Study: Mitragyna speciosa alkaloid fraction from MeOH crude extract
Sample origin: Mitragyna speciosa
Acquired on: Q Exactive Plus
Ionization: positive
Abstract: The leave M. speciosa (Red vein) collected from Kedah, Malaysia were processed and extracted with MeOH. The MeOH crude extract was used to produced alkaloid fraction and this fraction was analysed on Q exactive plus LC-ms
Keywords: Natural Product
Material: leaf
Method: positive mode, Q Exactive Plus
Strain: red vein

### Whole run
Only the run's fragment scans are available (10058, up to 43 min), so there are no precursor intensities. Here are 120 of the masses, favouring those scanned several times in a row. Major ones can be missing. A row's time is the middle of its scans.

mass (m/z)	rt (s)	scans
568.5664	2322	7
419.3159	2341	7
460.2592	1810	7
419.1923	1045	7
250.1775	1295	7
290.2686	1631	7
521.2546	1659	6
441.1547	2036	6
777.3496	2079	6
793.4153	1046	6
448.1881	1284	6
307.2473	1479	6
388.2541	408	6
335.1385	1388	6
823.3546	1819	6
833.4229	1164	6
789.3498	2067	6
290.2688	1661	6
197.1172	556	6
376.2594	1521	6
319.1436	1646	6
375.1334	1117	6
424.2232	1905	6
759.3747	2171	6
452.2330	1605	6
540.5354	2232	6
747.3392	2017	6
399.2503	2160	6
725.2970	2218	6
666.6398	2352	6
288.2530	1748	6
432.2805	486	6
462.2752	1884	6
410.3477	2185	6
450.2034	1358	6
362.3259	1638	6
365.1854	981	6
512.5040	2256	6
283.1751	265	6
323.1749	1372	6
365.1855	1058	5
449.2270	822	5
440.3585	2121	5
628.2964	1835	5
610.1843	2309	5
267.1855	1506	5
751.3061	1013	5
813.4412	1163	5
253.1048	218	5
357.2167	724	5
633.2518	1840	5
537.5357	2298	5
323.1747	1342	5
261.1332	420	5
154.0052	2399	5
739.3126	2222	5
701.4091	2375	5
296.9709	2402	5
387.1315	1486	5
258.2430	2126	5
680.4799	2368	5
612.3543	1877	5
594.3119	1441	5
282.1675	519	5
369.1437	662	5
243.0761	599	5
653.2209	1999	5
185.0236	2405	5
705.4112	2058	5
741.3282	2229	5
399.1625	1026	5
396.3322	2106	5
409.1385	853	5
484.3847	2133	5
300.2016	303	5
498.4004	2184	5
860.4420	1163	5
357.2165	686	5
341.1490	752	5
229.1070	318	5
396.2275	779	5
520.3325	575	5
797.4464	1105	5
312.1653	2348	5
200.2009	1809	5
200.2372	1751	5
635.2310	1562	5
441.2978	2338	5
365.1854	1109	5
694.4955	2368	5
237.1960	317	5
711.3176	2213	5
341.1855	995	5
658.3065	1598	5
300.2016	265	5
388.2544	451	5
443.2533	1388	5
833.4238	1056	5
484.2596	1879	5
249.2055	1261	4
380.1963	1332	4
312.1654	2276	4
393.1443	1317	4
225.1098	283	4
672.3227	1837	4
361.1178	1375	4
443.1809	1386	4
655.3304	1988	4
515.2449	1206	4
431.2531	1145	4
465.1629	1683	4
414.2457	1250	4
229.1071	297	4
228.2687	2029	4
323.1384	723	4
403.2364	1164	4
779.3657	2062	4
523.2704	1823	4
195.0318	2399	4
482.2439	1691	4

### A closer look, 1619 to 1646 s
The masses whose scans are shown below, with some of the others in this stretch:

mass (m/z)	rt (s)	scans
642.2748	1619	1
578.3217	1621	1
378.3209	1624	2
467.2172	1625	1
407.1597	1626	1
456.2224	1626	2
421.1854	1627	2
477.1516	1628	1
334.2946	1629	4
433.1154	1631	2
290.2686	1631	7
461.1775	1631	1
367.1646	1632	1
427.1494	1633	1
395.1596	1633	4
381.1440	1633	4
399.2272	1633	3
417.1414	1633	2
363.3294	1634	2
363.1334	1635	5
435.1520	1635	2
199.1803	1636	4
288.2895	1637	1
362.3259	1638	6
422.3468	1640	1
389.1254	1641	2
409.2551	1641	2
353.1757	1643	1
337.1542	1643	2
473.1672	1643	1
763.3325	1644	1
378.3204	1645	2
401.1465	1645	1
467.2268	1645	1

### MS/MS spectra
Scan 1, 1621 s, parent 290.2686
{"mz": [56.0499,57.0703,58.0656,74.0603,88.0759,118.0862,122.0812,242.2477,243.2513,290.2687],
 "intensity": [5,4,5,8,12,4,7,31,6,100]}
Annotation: Fragments: 242.2477 C15H32NO+, 88.0759 C4H10NO+, 74.0603 C3H8NO+. Ion formula C16H36NO3+; adduct and structure open.

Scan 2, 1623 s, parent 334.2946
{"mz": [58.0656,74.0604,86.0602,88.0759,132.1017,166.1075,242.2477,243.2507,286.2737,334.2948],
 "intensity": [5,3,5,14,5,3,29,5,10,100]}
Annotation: Fragment formulas: 286.2737 C17H36NO2+, 242.2477 C15H32NO+, 88.0759 C4H10NO+, 86.0602 C4H8NO+. Ion formula C18H40NO4+; adduct and structure open. Likely class: Organonitrogen compounds.

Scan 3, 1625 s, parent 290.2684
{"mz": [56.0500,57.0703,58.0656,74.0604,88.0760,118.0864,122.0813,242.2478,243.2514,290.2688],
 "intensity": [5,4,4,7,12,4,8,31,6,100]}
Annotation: Fragments: 242.2478 C15H32NO+, 122.0813 C4H12NO3+, 88.0760 C4H10NO+. Ion formula C16H36NO3+; adduct and structure open.

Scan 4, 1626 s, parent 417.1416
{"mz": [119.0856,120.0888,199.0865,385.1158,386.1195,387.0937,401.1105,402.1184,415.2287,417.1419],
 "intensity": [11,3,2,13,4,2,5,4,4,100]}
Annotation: Precursor loses CH4O to 385.1158. Likely formula C22H22N2O5 ([M+Na]+, ion C22H22N2NaO5+). This ion alone may not settle the call.

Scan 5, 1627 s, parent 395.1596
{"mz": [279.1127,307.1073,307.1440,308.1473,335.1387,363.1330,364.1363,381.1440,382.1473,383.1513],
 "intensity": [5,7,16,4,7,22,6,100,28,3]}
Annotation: Peaks explained: 381.1440 C21H21N2O5+, 363.1330 C21H19N2O4+, 335.1387 C20H19N2O3+, 307.1440 C19H19N2O2+, 307.1073 C18H15N2O3+, 279.1127 C17H15N2O2+. Likely formula C22H22N2O5 ([M+H]+, ion C22H23N2O5+).

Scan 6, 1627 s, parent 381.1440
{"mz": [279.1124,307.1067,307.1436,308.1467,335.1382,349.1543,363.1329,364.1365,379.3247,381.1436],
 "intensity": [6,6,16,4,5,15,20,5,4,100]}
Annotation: Fragments: 363.1329 C21H19N2O4+, 307.1436 C19H19N2O2+, 279.1124 C17H15N2O2+. Likely formula C21H20N2O5 ([M+H]+, ion C21H21N2O5+).

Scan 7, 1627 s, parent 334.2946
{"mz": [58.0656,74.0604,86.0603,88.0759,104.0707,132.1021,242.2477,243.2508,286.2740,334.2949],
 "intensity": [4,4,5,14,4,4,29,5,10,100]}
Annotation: Ion formula C18H40NO4+; adduct and structure open. Likely class: Organonitrogen compounds.

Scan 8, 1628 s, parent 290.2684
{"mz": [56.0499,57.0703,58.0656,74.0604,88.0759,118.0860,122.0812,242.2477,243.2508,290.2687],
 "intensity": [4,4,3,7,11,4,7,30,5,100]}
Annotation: Assigned product ions: 242.2477 C15H32NO+, 122.0812 C4H12NO3+, 88.0759 C4H10NO+, 74.0604 C3H8NO+. Likely formula C16H35NO3 ([M+H]+, ion C16H36NO3+).
Structure candidates for C16H35NO3 [M+H]+, most likely first:
  N,N-bis(2-hydroxyethyl)dodecan-1-amine oxide, CCCCCCCCCCCC[N+]([O-])(CCO)CCO 0.49
  other 0.51

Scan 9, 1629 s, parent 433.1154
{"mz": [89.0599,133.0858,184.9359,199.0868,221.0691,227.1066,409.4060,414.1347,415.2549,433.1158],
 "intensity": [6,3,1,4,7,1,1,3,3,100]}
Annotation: Comes out with scan 4, and the two masses fit one molecule, C22H22N2O5, as [M+Na]+ there and [M+K]+ here. That would make the ion C22H22KN2O5+.

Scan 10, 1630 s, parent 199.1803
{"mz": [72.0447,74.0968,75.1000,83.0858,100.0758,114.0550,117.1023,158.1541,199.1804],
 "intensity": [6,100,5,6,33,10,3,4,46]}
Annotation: Assigned ions: 100.0758 C5H10NO+, 74.0968 C4H12N+. Likely formula C11H22N2O ([M+H]+, ion C11H23N2O+).
Structure candidates for C11H22N2O [M+H]+, most likely first:
  3-cyclohexyl-1,1-diethylurea, CCN(CC)C(=O)NC1CCCCC1 0.20
  other 0.80

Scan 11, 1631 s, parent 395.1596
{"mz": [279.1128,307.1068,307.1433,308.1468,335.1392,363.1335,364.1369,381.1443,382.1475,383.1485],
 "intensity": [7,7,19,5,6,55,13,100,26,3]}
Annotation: Assigned ions: 381.1443 C21H21N2O5+, 363.1335 C21H19N2O4+, 335.1392 C20H19N2O3+, 307.1433 C19H19N2O2+, 307.1068 C18H15N2O3+, 279.1128 C17H15N2O2+. Likely formula C22H22N2O5 ([M+H]+, ion C22H23N2O5+).

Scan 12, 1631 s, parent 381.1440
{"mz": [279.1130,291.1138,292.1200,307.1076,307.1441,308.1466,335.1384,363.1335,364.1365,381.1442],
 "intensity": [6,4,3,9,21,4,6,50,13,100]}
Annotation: Fragment formulas: 363.1335 C21H19N2O4+, 307.1441 C19H19N2O2+, 307.1076 C18H15N2O3+, 279.1130 C17H15N2O2+. Ion formula C21H21N2O5+; adduct and structure open.

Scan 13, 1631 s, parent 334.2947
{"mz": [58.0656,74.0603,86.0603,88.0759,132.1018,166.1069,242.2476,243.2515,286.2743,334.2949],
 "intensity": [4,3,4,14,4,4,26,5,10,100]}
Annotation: Fragments: 286.2743 C17H36NO2+, 242.2476 C15H32NO+, 88.0759 C4H10NO+, 58.0656 C3H8N+. Ion formula C18H40NO4+; adduct and structure open.

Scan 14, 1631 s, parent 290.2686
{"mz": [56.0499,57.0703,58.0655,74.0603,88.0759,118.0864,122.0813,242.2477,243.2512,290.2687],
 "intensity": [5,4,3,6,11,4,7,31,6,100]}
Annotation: Assigned product ions: 242.2477 C15H32NO+, 122.0813 C4H12NO3+, 118.0864 C5H12NO2+, 88.0759 C4H10NO+, 74.0603 C3H8NO+, 56.0499 C3H6N+. Ion formula C16H36NO3+; adduct and structure open.

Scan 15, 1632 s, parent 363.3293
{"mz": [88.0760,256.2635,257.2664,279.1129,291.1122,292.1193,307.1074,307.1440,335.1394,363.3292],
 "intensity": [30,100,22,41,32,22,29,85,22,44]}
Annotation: Best ion formula, uncertain: C20H44NO4+. The selected precursor is its M+1 isotope peak.

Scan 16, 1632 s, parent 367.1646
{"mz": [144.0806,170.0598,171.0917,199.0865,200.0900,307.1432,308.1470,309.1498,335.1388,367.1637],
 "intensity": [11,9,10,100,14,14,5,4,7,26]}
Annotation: Precursor loses C2H4O2 to 307.1432. Likely formula C21H22N2O4 ([M+H]+, ion C21H23N2O4+).

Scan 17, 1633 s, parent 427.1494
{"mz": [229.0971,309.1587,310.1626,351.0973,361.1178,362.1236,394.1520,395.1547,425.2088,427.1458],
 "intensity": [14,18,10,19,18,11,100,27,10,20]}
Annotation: Formula candidates: C22H23N2O7+ 0.34. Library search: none.

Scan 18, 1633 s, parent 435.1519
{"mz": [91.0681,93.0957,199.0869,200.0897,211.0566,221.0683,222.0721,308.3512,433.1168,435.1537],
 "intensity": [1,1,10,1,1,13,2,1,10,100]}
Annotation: Best ion formula, uncertain: C22H24N2NaO6+. This ion alone may not settle the call.

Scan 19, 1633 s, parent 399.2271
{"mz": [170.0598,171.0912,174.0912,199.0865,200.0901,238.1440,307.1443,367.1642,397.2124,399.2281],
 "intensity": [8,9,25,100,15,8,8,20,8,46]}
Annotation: Fragments: 199.0865 C12H11N2O+, 174.0912 C11H12NO+, 171.0912 C11H11N2+. [M+H]+ of C23H30N2O4; probably Mitragynine, CCC1CN2CCc3c([nH]c4cccc(OC)c34)C2CC1C(=COC)C(=O)OC or a near isomer.

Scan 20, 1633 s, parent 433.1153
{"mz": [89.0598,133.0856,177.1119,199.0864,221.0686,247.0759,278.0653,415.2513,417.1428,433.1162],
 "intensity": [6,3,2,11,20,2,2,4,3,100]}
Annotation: Elutes with scan 4, and together they fit one molecule, C22H22N2O5, as [M+Na]+ there and [M+K]+ here. The ion is then C22H22KN2O5+.

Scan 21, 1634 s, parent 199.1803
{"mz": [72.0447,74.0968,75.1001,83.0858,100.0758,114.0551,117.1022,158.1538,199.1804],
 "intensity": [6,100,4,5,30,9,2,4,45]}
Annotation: Assigned ions: 100.0758 C5H10NO+, 74.0968 C4H12N+, 72.0447 C3H6NO+. Likely formula C11H22N2O ([M+H]+, ion C11H23N2O+).
Structure candidates for C11H22N2O [M+H]+, most likely first:
  3-cyclohexyl-1,1-diethylurea, CCN(CC)C(=O)NC1CCCCC1 0.20
  other 0.80

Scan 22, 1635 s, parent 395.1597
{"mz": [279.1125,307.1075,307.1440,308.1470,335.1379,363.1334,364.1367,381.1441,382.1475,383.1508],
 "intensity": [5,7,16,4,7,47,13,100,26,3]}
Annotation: Likely formula C22H22N2O5 ([M+H]+, ion C22H23N2O5+).

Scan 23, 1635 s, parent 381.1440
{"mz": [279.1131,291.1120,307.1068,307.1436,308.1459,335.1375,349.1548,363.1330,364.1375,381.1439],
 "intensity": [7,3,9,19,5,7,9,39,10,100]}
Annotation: Fragment formulas: 363.1330 C21H19N2O4+, 335.1375 C20H19N2O3+, 307.1436 C19H19N2O2+, 307.1068 C18H15N2O3+, 291.1120 C18H15N2O2+, 279.1131 C17H15N2O2+. Likely formula C21H20N2O5 ([M+H]+, ion C21H21N2O5+).

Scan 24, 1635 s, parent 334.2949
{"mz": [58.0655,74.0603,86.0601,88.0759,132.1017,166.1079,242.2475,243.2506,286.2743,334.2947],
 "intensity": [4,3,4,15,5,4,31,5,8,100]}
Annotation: Fragment formulas: 286.2743 C17H36NO2+, 242.2475 C15H32NO+, 132.1017 C6H14NO2+, 88.0759 C4H10NO+. Likely formula C18H39NO4 ([M+H]+, ion C18H40NO4+).
Structure candidates for C18H39NO4 [M+H]+, most likely first:
  CCCCCCCCCCCC[N+]([O-])(CCO)CCOCCO (in silico) 0.12
  3-[2,3-dihydroxypropyl(dodecyl)amino]propane-1,2-diol, CCCCCCCCCCCCN(CC(O)CO)CC(O)CO 0.11
  other 0.77

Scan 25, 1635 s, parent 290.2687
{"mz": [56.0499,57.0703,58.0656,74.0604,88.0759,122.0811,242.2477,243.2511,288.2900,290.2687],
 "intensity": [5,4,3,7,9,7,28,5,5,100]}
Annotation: Fragment formulas: 242.2477 C15H32NO+, 122.0811 C4H12NO3+, 88.0759 C4H10NO+, 74.0604 C3H8NO+, 57.0703 C4H9+, 56.0499 C3H6N+. Likely formula C16H35NO3 ([M+H]+, ion C16H36NO3+).
Structure candidates for C16H35NO3 [M+H]+, most likely first:
  N,N-bis(2-hydroxyethyl)dodecan-1-amine oxide, CCCCCCCCCCCC[N+]([O-])(CCO)CCO 0.49
  other 0.51

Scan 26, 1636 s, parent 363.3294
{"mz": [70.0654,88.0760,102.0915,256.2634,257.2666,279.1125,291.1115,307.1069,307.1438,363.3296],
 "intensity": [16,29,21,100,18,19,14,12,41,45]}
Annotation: Likely formula C20H43NO4 ([M+H]+, ion C20H44NO4+). The selected precursor is its M+1 isotope peak.

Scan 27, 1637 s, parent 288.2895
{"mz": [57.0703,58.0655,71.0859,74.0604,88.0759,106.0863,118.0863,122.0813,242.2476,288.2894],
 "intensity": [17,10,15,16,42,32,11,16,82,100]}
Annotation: Assigned product ions: 242.2476 C15H32NO+, 57.0703 C4H9+. Ion formula C17H38NO2+; adduct and structure open.

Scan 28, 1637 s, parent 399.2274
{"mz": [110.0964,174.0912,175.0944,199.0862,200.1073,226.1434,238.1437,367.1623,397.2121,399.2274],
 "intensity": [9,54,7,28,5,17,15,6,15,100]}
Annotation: Fragments: 238.1437 C13H20NO3+, 226.1434 C12H20NO3+, 174.0912 C11H12NO+, 110.0964 C7H12N+. Formula C23H30N2O4, ion [M+H]+. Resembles Mitragynine (CCC1CN2CCc3c([nH]c4cccc(OC)c34)C2CC1C(=COC)C(=O)OC) but not peak for peak; possibly an isomer.

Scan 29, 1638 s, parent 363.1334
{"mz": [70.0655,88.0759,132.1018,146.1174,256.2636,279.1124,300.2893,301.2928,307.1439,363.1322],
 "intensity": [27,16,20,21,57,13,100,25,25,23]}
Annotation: Best ion formula, uncertain: C21H19N2O4+. This ion alone may not settle the call.

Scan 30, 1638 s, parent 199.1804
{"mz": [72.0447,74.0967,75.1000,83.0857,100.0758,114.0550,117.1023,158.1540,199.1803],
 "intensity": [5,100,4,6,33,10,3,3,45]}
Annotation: Assigned ions: 100.0758 C5H10NO+, 83.0857 C6H11+, 74.0967 C4H12N+, 72.0447 C3H6NO+. Likely formula C11H22N2O ([M+H]+, ion C11H23N2O+). Likely class: Organic carbonic acids and derivatives.
Structure candidates for C11H22N2O [M+H]+, most likely first:
  3-cyclohexyl-1,1-diethylurea, CCN(CC)C(=O)NC1CCCCC1 0.20
  other 0.80

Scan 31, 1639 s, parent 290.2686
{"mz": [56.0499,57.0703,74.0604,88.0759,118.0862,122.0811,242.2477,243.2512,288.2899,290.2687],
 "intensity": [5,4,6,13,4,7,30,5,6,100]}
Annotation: Peaks explained: 242.2477 C15H32NO+, 88.0759 C4H10NO+. Likely formula C16H35NO3 ([M+H]+, ion C16H36NO3+).
Structure candidates for C16H35NO3 [M+H]+, most likely first:
  N,N-bis(2-hydroxyethyl)dodecan-1-amine oxide, CCCCCCCCCCCC[N+]([O-])(CCO)CCO 0.49
  other 0.51

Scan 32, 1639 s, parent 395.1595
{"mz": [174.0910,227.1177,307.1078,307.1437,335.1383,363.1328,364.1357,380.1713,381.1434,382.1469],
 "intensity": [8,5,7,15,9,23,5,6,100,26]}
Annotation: Assigned product ions: 381.1434 C21H21N2O5+, 363.1328 C21H19N2O4+. Likely formula C22H22N2O5 ([M+H]+, ion C22H23N2O5+).

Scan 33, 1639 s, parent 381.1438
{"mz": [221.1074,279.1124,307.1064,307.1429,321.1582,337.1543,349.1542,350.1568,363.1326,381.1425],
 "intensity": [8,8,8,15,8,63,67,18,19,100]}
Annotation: Precursor loses H2O to 363.1326, CO2 to 337.1543, C2H2O3 to 307.1429. Fragment formulas: 363.1326 C21H19N2O4+, 337.1543 C20H21N2O3+, 307.1429 C19H19N2O2+, 307.1064 C18H15N2O3+. Best ion formula, uncertain: C21H21N2O5+.
Structure candidates for C21H20N2O5 [M+H]+, most likely first:
  COc1ccc([N+](=O)[O-])cc1-n1c(-c2ccc(C)c(C)c2)cc(C(=O)O)c1C 0.13
  other 0.87

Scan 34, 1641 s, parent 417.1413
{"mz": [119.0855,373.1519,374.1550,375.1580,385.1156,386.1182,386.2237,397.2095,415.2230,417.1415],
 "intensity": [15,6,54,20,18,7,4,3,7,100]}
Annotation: Precursor loses CH4O to 385.1156, CO2 to 373.1519. Ion formula C22H22N2NaO5+; adduct and structure open. This ion alone may not settle the call.

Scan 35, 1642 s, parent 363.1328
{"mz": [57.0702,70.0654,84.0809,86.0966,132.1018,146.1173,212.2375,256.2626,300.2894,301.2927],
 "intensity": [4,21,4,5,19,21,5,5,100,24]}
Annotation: Best ion formula, uncertain: C21H19N2O4+. Possibly formed in the source.

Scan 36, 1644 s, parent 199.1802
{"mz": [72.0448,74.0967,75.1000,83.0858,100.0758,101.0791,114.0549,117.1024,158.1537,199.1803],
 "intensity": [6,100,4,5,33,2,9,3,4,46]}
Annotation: Fragment formulas: 100.0758 C5H10NO+, 83.0858 C6H11+, 74.0967 C4H12N+, 72.0448 C3H6NO+. Likely formula C11H22N2O ([M+H]+, ion C11H23N2O+).
Structure candidates for C11H22N2O [M+H]+, most likely first:
  3-cyclohexyl-1,1-diethylurea, CCN(CC)C(=O)NC1CCCCC1 0.20
  other 0.80

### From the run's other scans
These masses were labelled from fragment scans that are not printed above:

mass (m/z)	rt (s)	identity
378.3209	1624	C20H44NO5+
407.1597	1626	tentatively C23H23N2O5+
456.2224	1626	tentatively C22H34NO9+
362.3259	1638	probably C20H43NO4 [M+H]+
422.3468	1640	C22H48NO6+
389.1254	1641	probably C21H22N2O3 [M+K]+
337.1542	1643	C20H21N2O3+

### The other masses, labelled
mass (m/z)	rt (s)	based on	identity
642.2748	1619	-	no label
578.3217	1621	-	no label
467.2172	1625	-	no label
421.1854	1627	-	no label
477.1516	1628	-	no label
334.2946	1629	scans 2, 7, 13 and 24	probably C18H39NO4 [M+H]+
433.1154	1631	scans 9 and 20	probably C22H22N2O5 [M+K]+
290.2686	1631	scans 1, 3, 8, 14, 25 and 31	probably C16H35NO3 [M+H]+
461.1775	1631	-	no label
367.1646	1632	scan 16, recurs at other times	probably C21H22N2O4 [M+H]+ (perhaps background, or a peak's tail)
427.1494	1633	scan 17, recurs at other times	no label (perhaps background, or a peak's tail)
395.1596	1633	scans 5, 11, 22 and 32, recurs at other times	probably C22H22N2O5 [M+H]+ (perhaps background, or a peak's tail)
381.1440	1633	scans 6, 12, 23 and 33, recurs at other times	probably C21H20N2O5 [M+H]+ (perhaps background, or a peak's tail)
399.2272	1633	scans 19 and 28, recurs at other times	likely Mitragynine or an isomer, C23H30N2O4 [M+H]+ (perhaps background, or a peak's tail)
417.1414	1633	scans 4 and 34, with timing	probably [M+Na]+ of the molecule that gives 433.1154 (C22H22N2O5)
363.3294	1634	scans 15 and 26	perhaps an isotope peak of C20H44NO4+
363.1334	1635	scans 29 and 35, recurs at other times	tentatively C21H19N2O4+ (perhaps background, or a peak's tail)
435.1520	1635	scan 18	tentatively C22H24N2NaO6+
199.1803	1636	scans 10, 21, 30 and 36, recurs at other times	probably C11H22N2O [M+H]+ (perhaps background, or a peak's tail)
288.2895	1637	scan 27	C17H38NO2+
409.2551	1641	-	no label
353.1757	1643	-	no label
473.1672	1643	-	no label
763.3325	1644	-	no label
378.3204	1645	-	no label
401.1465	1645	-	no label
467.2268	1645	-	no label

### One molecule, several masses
- At 1631 s, 2 masses probably come from one molecule, C22H22N2O5: 433.1154 [M+K]+ and 417.1414 [M+Na]+.